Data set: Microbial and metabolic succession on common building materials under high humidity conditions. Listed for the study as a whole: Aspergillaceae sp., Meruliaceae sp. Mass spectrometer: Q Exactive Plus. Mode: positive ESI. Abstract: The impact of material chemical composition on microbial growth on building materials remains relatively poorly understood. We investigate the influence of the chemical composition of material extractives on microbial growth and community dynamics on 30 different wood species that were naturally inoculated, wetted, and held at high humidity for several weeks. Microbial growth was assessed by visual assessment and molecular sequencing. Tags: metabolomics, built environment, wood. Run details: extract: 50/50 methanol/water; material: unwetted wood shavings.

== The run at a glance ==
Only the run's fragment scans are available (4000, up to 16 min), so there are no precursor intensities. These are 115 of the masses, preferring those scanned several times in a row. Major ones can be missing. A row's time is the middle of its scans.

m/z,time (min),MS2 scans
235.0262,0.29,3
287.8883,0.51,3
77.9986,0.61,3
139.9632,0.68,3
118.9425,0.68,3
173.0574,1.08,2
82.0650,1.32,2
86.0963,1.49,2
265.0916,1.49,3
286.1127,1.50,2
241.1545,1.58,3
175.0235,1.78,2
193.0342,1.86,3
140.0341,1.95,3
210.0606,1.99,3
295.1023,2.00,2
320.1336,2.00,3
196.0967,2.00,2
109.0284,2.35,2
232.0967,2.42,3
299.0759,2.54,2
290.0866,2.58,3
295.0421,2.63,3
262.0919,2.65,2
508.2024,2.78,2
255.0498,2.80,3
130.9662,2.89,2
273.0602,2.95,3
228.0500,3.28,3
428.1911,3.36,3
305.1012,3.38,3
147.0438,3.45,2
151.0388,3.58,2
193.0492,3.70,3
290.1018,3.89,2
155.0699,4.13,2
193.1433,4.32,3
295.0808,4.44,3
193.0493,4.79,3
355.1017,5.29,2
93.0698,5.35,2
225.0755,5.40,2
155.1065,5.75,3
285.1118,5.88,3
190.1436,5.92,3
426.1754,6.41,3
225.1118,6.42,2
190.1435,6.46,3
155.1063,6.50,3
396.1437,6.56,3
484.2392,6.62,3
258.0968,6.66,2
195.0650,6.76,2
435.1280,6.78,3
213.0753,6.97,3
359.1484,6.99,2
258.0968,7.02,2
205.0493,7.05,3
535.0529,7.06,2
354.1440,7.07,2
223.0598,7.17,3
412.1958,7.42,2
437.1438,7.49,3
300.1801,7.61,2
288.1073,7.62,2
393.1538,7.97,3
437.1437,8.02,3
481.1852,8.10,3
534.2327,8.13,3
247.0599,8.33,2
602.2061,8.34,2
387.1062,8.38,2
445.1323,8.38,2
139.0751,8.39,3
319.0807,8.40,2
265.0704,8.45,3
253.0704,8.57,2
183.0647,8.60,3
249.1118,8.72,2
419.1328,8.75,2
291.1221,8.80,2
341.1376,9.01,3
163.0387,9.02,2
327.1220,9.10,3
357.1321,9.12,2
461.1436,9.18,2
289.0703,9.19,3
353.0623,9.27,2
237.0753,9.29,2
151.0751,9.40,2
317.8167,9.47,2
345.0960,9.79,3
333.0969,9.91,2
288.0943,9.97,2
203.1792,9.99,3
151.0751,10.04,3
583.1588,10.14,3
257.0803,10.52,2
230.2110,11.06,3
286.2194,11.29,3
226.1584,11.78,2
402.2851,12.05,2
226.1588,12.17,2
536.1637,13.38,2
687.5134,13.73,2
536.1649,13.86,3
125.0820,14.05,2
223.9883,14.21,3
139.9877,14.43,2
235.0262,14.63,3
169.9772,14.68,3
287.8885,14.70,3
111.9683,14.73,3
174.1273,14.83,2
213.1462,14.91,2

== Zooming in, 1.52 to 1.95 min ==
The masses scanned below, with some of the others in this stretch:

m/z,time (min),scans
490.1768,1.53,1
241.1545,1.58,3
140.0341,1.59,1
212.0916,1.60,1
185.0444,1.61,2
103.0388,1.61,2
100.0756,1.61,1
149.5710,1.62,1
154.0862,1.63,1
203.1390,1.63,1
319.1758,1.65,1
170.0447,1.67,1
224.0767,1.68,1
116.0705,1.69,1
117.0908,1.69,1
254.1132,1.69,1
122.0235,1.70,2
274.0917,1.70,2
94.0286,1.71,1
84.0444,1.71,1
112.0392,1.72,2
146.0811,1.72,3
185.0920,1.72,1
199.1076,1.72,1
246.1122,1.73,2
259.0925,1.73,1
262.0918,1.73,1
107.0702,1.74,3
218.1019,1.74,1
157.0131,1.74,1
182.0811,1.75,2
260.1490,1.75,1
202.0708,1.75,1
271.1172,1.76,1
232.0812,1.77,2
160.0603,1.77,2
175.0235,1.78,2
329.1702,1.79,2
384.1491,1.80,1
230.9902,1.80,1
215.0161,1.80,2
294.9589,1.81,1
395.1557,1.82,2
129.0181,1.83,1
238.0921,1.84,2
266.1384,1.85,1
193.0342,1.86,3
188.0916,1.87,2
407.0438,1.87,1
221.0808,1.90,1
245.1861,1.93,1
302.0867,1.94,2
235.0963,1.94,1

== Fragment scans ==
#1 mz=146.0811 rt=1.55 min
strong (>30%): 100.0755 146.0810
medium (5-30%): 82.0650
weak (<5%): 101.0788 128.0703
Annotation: Likely formula C6H11NO3 ([M+H]+, ion C6H12NO3+). (p = 0.99).
Candidates for C6H11NO3 [M+H]+, with the chance of each: 0.28 CN1CC(O)CC1C(=O)O; 0.09 O=C(O)C1CCC(O)CN1; 0.63 other
Annotated peaks: m/z 82.0650 C5H8N+ loss of CH2O2 + H2O; m/z 100.0755 C5H10NO+ loss of CH2O2; m/z 146.0810 C6H12NO3+ precursor

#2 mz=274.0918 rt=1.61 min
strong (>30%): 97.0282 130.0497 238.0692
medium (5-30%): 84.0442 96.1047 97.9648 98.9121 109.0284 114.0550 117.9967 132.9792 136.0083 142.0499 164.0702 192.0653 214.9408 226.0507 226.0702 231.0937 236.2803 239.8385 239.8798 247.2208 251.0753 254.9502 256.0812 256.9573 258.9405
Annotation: Composition C11H16NO7+; not identified further. (p = 0.99).
Candidates for C11H17NO8 [M+H-H2O]+, with the chance of each: 0.12 N-Fructosyl pyroglutamate, O=C(O)C1CCC(=O)N1CC1(O)OC(CO)C(O)C1O; 0.07 O=C(O)C1CCC(=O)N1CC1(O)OCC(O)C(O)C1O; 0.04 O=C(CN1C(=O)CCC1C(=O)O)C(O)C(O)C(O)CO; 0.77 other
Annotated peaks: m/z 84.0442 C4H6NO+; m/z 97.0282 C5H5O2+; m/z 109.0284 C6H5O2+; m/z 114.0550 C5H8NO2+; m/z 130.0497 C5H8NO3+; m/z 142.0499 C6H8NO3+; m/z 164.0702 C9H10NO2+; m/z 192.0653 C10H10NO3+; m/z 226.0702 C10H12NO5+ loss of CH4O2; m/z 256.0812 C11H14NO6+ loss of H2O

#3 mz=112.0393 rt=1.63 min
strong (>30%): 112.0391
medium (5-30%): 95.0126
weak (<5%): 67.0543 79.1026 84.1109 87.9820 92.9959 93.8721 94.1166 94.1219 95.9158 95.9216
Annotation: Ion formula probably C5H6NO2+.

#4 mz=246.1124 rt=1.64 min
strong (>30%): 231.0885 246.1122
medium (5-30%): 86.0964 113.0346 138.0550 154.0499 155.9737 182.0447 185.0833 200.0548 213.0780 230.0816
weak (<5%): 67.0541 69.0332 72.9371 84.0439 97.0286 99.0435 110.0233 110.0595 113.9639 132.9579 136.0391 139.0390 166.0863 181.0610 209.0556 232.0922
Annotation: Ion formula probably C14H16NO3+. (p = 0.86).
Annotated peaks: m/z 69.0332 C4H5O+; m/z 84.0439 C4H6NO+; m/z 110.0595 C6H8NO+; m/z 136.0391 C7H6NO2+; m/z 138.0550 C7H8NO2+; m/z 139.0390 C7H7O3+; m/z 154.0499 C7H8NO3+ loss of C7H8; m/z 166.0863 C9H12NO2+ loss of C5H4O; m/z 185.0833 C12H11NO+•; m/z 213.0780 C13H11NO2+•; m/z 230.0816 C13H12NO3+ loss of CH4; m/z 231.0885 C13H13NO3+•; m/z 246.1122 C14H16NO3+ precursor

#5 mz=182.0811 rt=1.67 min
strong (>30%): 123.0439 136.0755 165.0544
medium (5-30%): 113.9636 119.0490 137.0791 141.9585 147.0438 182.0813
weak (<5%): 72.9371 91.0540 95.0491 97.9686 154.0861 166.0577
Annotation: Putatively Tyrosine (C9H11NO3, [M+H]+): NC(Cc1ccc(O)cc1)C(=O)O.
Annotated peaks: m/z 91.0540 C7H7+ loss of C2H5NO3; m/z 95.0491 C6H7O+ loss of C3H5NO2; m/z 119.0490 C8H7O+ loss of CH5NO2; m/z 123.0439 C7H7O2+ loss of C2H5NO; m/z 136.0755 C8H10NO+ loss of CH2O2; m/z 147.0438 C9H7O2+ loss of H2O + NH3; m/z 165.0544 C9H9O3+ loss of NH3; m/z 182.0813 C9H12NO3+ precursor

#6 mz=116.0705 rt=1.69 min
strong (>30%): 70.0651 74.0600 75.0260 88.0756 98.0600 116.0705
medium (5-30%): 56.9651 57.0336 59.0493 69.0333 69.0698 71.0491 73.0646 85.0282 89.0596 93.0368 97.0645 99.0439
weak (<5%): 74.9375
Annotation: Likely formula C5H9NO2 ([M+H]+, ion C5H10NO2+). (p = 0.86).
Annotated peaks: m/z 57.0336 C3H5O+ loss of C2H5NO; m/z 59.0493 C3H7O+ loss of C2H3NO; m/z 69.0333 C4H5O+ loss of CH5NO; m/z 70.0651 C4H8N+ loss of CH2O2; m/z 71.0491 C4H7O+ loss of CH3NO; m/z 73.0646 C4H9O+ loss of HNCO; m/z 74.0600 C3H8NO+ loss of C2H2O; m/z 85.0282 C4H5O2+ loss of CH5N; m/z 88.0756 C4H10NO+ loss of CO; m/z 89.0596 C4H9O2+ loss of HCN; m/z 98.0600 C5H8NO+ loss of H2O; m/z 99.0439 C5H7O2+ loss of NH3; m/z 116.0705 C5H10NO2+ precursor

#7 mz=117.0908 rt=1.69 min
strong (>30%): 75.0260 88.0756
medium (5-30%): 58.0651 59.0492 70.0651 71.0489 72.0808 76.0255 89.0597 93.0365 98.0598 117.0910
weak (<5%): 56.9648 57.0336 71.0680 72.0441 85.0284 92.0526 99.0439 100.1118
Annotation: Precursor loses C2H4 to 89.0597, C2H6O to 71.0489. Small ions: 89.0597 C4H9O2+, 88.0756 C4H10NO+, 72.0808 C4H10N+, 71.0489 C4H7O+, 70.0651 C4H8N+, 59.0492 C3H7O+, 58.0651 C3H8N+.

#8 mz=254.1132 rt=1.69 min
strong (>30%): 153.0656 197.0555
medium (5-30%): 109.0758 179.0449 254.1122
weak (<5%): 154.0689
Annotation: Likely formula C11H15N3O4 ([M+H]+, ion C11H16N3O4+). (p = 0.77).
Annotated peaks: m/z 109.0758 C6H9N2+; m/z 153.0656 C7H9N2O2+; m/z 179.0449 C8H7N2O3+ loss of C3H9NO; m/z 197.0555 C8H9N2O4+ loss of C3H7N; m/z 254.1122 C11H16N3O4+ precursor

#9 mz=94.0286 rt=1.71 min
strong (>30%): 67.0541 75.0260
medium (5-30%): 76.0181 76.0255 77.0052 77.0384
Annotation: Ion formula probably C5H4NO+. This ion alone may not settle the call.

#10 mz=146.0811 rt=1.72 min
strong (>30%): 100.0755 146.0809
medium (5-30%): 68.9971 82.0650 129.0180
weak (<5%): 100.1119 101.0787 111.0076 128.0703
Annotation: Composition C6H12NO3+; not identified further. (p = 1.00).
Annotated peaks: m/z 68.9971 C3HO2+; m/z 82.0650 C5H8N+ loss of CH2O2 + H2O; m/z 100.0755 C5H10NO+ loss of CH2O2; m/z 146.0809 C6H12NO3+ precursor

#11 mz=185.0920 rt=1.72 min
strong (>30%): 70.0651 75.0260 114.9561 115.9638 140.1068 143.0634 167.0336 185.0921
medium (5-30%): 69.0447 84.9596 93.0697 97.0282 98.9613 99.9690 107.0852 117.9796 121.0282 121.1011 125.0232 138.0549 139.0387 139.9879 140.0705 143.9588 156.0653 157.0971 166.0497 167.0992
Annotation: Ion formula probably C8H13N2O3+. This spectrum alone may not be enough to confirm it. Much of the strong signal is not assigned to this ion.

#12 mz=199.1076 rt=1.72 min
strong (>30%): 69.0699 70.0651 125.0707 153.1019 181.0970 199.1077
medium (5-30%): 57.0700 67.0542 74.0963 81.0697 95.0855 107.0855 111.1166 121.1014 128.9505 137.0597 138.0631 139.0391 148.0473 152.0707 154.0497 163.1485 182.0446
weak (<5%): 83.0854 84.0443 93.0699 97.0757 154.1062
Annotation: Likely formula C9H14N2O3 ([M+H]+, ion C9H15N2O3+). (p = 0.84).
Candidates for C9H14N2O3 [M+H]+, with the chance of each: 0.42 O=C1NC(CCO)C(=O)N2CCCC12; 0.03 CN1C(=O)C2CCCN2C(=O)C1(C)O; 0.55 other
Annotated peaks: m/z 57.0700 C4H9+; m/z 67.0542 C5H7+; m/z 69.0699 C5H9+; m/z 70.0651 C4H8N+; m/z 74.0963 C4H12N+; m/z 81.0697 C6H9+; m/z 83.0854 C6H11+; m/z 84.0443 C4H6NO+; m/z 93.0699 C7H9+; m/z 95.0855 C7H11+; m/z 107.0855 C8H11+ loss of CH4N2O3; m/z 111.1166 C8H15+ loss of CN2O3; m/z 125.0707 C6H9N2O+ loss of C3H6O2; m/z 137.0597 C8H9O2+ loss of CH6N2O; m/z 139.0391 C7H7O3+ loss of C2H8N2; m/z 152.0707 C8H10NO2+ loss of CH5NO; m/z 153.1019 C8H13N2O+ loss of CH2O2; m/z 154.0497 C7H8NO3+ loss of C2H7N; m/z 181.0970 C9H13N2O2+ loss of H2O; m/z 199.1077 C9H15N2O3+ precursor

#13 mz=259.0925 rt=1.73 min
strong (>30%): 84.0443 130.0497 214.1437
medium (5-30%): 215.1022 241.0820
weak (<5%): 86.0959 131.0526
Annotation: Composition C10H15N2O6+; not identified further. (p = 1.00).
Annotated peaks: m/z 84.0443 C4H6NO+; m/z 86.0959 C5H12N+; m/z 130.0497 C5H8NO3+; m/z 215.1022 C9H15N2O4+ loss of CO2; m/z 241.0820 C10H13N2O5+ loss of H2O

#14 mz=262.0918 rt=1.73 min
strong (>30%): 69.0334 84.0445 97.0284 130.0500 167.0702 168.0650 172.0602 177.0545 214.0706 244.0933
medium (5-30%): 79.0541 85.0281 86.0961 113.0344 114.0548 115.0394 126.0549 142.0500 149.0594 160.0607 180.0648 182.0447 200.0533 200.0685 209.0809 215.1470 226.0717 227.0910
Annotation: Ion formula probably C10H16NO7+. (p = 0.68).
Annotated peaks: m/z 69.0334 C4H5O+; m/z 79.0541 C6H7+; m/z 84.0445 C4H6NO+; m/z 85.0281 C4H5O2+; m/z 86.0961 C5H12N+; m/z 97.0284 C5H5O2+; m/z 114.0548 C5H8NO2+; m/z 115.0394 C5H7O3+; m/z 126.0549 C6H8NO2+; m/z 130.0500 C5H8NO3+; m/z 142.0500 C6H8NO3+; m/z 149.0594 C9H9O2+; m/z 160.0607 C6H10NO4+; m/z 167.0702 C9H11O3+ loss of CH5NO4; m/z 168.0650 C8H10NO3+ loss of C2H6O4; m/z 172.0602 C7H10NO4+ loss of C3H6O3; m/z 180.0648 C9H10NO3+; m/z 182.0447 C8H8NO4+; m/z 200.0685 C9H12O5+•; m/z 214.0706 C9H12NO5+ loss of CH4O2; m/z 226.0717 C10H12NO5+ loss of 2 H2O

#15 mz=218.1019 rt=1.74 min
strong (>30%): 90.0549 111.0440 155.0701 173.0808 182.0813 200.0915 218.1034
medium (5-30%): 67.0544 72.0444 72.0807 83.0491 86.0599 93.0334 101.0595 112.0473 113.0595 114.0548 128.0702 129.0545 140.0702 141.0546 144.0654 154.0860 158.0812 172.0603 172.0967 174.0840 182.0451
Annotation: Likely formula C9H15NO5 ([M+H]+, ion C9H16NO5+). (p = 0.90).
Annotated peaks: m/z 67.0544 C5H7+; m/z 72.0444 C3H6NO+; m/z 72.0807 C4H10N+; m/z 83.0491 C5H7O+; m/z 86.0599 C4H8NO+; m/z 90.0549 C3H8NO2+; m/z 93.0334 C6H5O+; m/z 101.0595 C5H9O2+; m/z 111.0440 C6H7O2+; m/z 113.0595 C6H9O2+; m/z 114.0548 C5H8NO2+; m/z 128.0702 C6H10NO2+ loss of C3H6O3; m/z 129.0545 C6H9O3+ loss of C3H7NO2; m/z 140.0702 C7H10NO2+ loss of C2H6O3; m/z 141.0546 C7H9O3+ loss of C2H7NO2; m/z 144.0654 C6H10NO3+ loss of C3H6O2; m/z 154.0860 C8H12NO2+ loss of CH2O2 + H2O; m/z 155.0701 C8H11O3+ loss of CH5NO2; m/z 158.0812 C7H12NO3+ loss of C2H4O2; m/z 172.0603 C7H10NO4+ loss of C2H6O; m/z 172.0967 C8H14NO3+ loss of CH2O2; m/z 173.0808 C8H13O4+ loss of CH3NO; m/z 182.0813 C9H12NO3+ loss of 2 H2O; m/z 200.0915 C9H14NO4+ loss of H2O; m/z 218.1034 C9H16NO5+ precursor

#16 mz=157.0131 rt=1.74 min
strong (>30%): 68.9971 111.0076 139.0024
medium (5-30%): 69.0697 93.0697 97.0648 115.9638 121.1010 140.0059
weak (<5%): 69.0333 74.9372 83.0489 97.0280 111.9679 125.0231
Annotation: Likely formula C6H4O5 ([M+H]+, ion C6H5O5+). (p = 0.81).
Candidates for C6H4O5 [M+H]+, with the chance of each: 0.11 2-hydroxy-6-oxopyran-4-carboxylic acid, O=C(O)c1cc(O)oc(=O)c1; 0.08 2,5-Furandicarboxylic acid, O=C(O)c1ccc(C(=O)O)o1; 0.06 4-hydroxy-6-oxopyran-3-carboxylic acid, O=C(O)c1coc(=O)cc1O; 0.05 4-hydroxy-6-oxopyran-2-carboxylic acid, O=C(O)c1cc(O)cc(=O)o1; 0.70 other
Annotated peaks: m/z 68.9971 C3HO2+ loss of C3H4O3; m/z 111.0076 C5H3O3+ loss of CH2O2

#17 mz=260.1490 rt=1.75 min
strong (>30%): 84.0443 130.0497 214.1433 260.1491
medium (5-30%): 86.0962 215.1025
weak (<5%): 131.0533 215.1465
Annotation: Likely formula C12H21NO5 ([M+H]+, ion C12H22NO5+). (p = 0.97). Likely class: Carboxylic acids and derivatives.
Annotated peaks: m/z 84.0443 C4H6NO+; m/z 86.0962 C5H12N+; m/z 130.0497 C5H8NO3+; m/z 214.1433 C11H20NO3+ loss of CH2O2; m/z 260.1491 C12H22NO5+ precursor

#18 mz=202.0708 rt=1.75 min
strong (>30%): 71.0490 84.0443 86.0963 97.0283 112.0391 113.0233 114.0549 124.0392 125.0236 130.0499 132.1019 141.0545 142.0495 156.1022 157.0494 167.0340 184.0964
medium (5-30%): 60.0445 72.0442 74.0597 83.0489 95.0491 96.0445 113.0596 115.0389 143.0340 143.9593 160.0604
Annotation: Composition C8H12NO5+; not identified further. (p = 1.00).
Candidates for C8H13NO6 [M+H-H2O]+, with the chance of each: 0.12 CC(=O)NC1C(=O)OC(CO)C(O)C1O; 0.88 other
Annotated peaks: m/z 60.0445 C2H6NO+; m/z 71.0490 C4H7O+; m/z 72.0442 C3H6NO+; m/z 74.0597 C3H8NO+; m/z 83.0489 C5H7O+; m/z 84.0443 C4H6NO+; m/z 86.0963 C5H12N+; m/z 95.0491 C6H7O+; m/z 96.0445 C5H6NO+; m/z 97.0283 C5H5O2+; m/z 112.0391 C5H6NO2+ loss of C3H6O3; m/z 113.0233 C5H5O3+ loss of C3H7NO2; m/z 113.0596 C6H9O2+ loss of C2H3NO3; m/z 114.0549 C5H8NO2+ loss of C3H4O3; m/z 115.0389 C5H7O3+ loss of C3H5NO2; m/z 124.0392 C6H6NO2+ loss of C2H6O3; m/z 125.0236 C6H5O3+ loss of C2H7NO2; m/z 130.0499 C5H8NO3+ loss of C3H4O2; m/z 141.0545 C7H9O3+ loss of CH3NO2; m/z 142.0495 C6H8NO3+ loss of C2H4O2; m/z 143.0340 C6H7O4+ loss of C2H5NO; m/z 157.0494 C7H9O4+ loss of CH3NO; m/z 160.0604 C6H10NO4+ loss of C2H2O; m/z 167.0340 C8H7O4+ loss of H2O + NH3

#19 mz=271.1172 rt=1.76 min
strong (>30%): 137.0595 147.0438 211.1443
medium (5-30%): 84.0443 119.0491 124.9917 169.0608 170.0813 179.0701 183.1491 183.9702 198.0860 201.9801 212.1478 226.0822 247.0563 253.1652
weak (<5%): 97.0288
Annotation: Ion formula probably C13H19O6+. This scan alone may not settle the call. (p = 0.72).
Annotated peaks: m/z 97.0288 C5H5O2+; m/z 119.0491 C8H7O+; m/z 137.0595 C8H9O2+; m/z 147.0438 C9H7O2+; m/z 179.0701 C10H11O3+ loss of C3H8O3; m/z 226.0822 C11H14O5+•

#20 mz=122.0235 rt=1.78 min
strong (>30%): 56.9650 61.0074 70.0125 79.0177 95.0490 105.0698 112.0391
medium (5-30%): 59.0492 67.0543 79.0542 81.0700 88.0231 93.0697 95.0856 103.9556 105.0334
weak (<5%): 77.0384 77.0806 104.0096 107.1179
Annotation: Composition C6H4NO2+; not identified further. Much of the strong signal is not assigned to this ion.

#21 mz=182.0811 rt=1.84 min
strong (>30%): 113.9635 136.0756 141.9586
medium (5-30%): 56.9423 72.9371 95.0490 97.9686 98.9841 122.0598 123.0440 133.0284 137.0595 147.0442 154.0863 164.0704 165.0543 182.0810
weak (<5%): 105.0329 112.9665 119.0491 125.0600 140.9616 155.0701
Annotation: Composition C9H12NO3+; not identified further. Much of the strong signal is not assigned to this ion.

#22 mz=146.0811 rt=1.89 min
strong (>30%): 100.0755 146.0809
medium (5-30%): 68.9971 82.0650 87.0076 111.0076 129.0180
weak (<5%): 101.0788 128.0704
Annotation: Likely formula C6H11NO3 ([M+H]+, ion C6H12NO3+). (p = 0.97). Likely class: Carboxylic acids and derivatives.
Candidates for C6H11NO3 [M+H]+, with the chance of each: 0.18 CN1CC(O)CC1C(=O)O; 0.82 other
Annotated peaks: m/z 68.9971 C3HO2+; m/z 82.0650 C5H8N+ loss of CH2O2 + H2O; m/z 87.0076 C3H3O3+ loss of C3H9N; m/z 100.0755 C5H10NO+ loss of CH2O2; m/z 146.0809 C6H12NO3+ precursor

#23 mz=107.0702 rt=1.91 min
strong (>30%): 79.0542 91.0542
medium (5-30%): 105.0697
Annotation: Likely formula C4H10O3 ([M+H]+, ion C4H11O3+). Much of the strong signal is not assigned to this ion.

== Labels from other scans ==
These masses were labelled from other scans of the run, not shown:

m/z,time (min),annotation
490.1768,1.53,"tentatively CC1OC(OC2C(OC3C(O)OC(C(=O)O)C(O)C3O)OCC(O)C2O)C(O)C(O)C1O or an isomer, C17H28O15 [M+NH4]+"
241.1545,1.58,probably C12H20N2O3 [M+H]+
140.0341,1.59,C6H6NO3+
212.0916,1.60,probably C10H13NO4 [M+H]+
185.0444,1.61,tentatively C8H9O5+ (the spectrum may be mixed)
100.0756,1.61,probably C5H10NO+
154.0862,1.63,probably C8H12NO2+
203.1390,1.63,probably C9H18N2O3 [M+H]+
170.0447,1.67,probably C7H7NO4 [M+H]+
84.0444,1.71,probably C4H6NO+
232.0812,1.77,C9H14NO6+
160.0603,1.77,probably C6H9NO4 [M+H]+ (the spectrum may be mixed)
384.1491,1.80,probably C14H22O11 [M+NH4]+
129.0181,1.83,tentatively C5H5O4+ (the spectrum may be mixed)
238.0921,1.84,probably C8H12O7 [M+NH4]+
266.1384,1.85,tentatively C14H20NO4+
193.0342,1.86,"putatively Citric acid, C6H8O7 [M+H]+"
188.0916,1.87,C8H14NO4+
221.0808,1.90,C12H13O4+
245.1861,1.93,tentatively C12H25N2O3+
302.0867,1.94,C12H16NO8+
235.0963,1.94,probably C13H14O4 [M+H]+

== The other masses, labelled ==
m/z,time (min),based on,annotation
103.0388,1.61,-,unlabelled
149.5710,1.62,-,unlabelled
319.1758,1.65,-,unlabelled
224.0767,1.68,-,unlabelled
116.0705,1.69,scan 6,probably C5H9NO2 [M+H]+
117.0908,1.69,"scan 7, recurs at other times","unlabelled (perhaps background, or a peak's tail)"
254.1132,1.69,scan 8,probably C11H15N3O4 [M+H]+
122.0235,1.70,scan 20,probably C6H4NO2+ (the spectrum may be mixed)
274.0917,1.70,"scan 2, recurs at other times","C11H16NO7+ (perhaps background, or a peak's tail)"
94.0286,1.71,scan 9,tentatively C5H4NO+
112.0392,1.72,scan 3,tentatively C5H6NO2+
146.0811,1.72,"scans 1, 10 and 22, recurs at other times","probably C6H11NO3 [M+H]+ (perhaps background, or a peak's tail)"
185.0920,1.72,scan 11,tentatively C8H13N2O3+ (the spectrum may be mixed)
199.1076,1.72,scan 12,probably C9H14N2O3 [M+H]+
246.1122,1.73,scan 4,tentatively C14H16NO3+
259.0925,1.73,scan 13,C10H15N2O6+
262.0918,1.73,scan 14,tentatively C10H16NO7+
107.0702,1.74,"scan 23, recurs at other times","probably C4H10O3 [M+H]+ (the spectrum may be mixed) (perhaps background, or a peak's tail)"
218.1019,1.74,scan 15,probably C9H15NO5 [M+H]+
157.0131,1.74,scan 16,probably C6H4O5 [M+H]+
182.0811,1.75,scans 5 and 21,"putatively Tyrosine, C9H11NO3 [M+H]+"
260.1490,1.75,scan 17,probably C12H21NO5 [M+H]+
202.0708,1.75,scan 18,C8H12NO5+
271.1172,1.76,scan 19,tentatively C13H19O6+
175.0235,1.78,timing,probably [M+H-H2O]+ of the molecule that gives 193.0342 (putatively Citric acid)
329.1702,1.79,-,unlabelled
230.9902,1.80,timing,probably [M+K]+ of the molecule that gives 193.0342 (putatively Citric acid)
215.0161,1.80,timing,probably [M+Na]+ of the molecule that gives 193.0342 (putatively Citric acid)
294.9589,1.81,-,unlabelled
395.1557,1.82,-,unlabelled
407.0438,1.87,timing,probably [2M+Na]+ of the molecule that gives 193.0342 (putatively Citric acid)

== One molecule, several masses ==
- At 1.86 min, 5 masses probably come from one molecule, putatively Citric acid (C6H8O7): 193.0342 [M+H]+, 215.0161 [M+Na]+, 230.9902 [M+K]+, 175.0235 [M+H-H2O]+ and 407.0438 [2M+Na]+.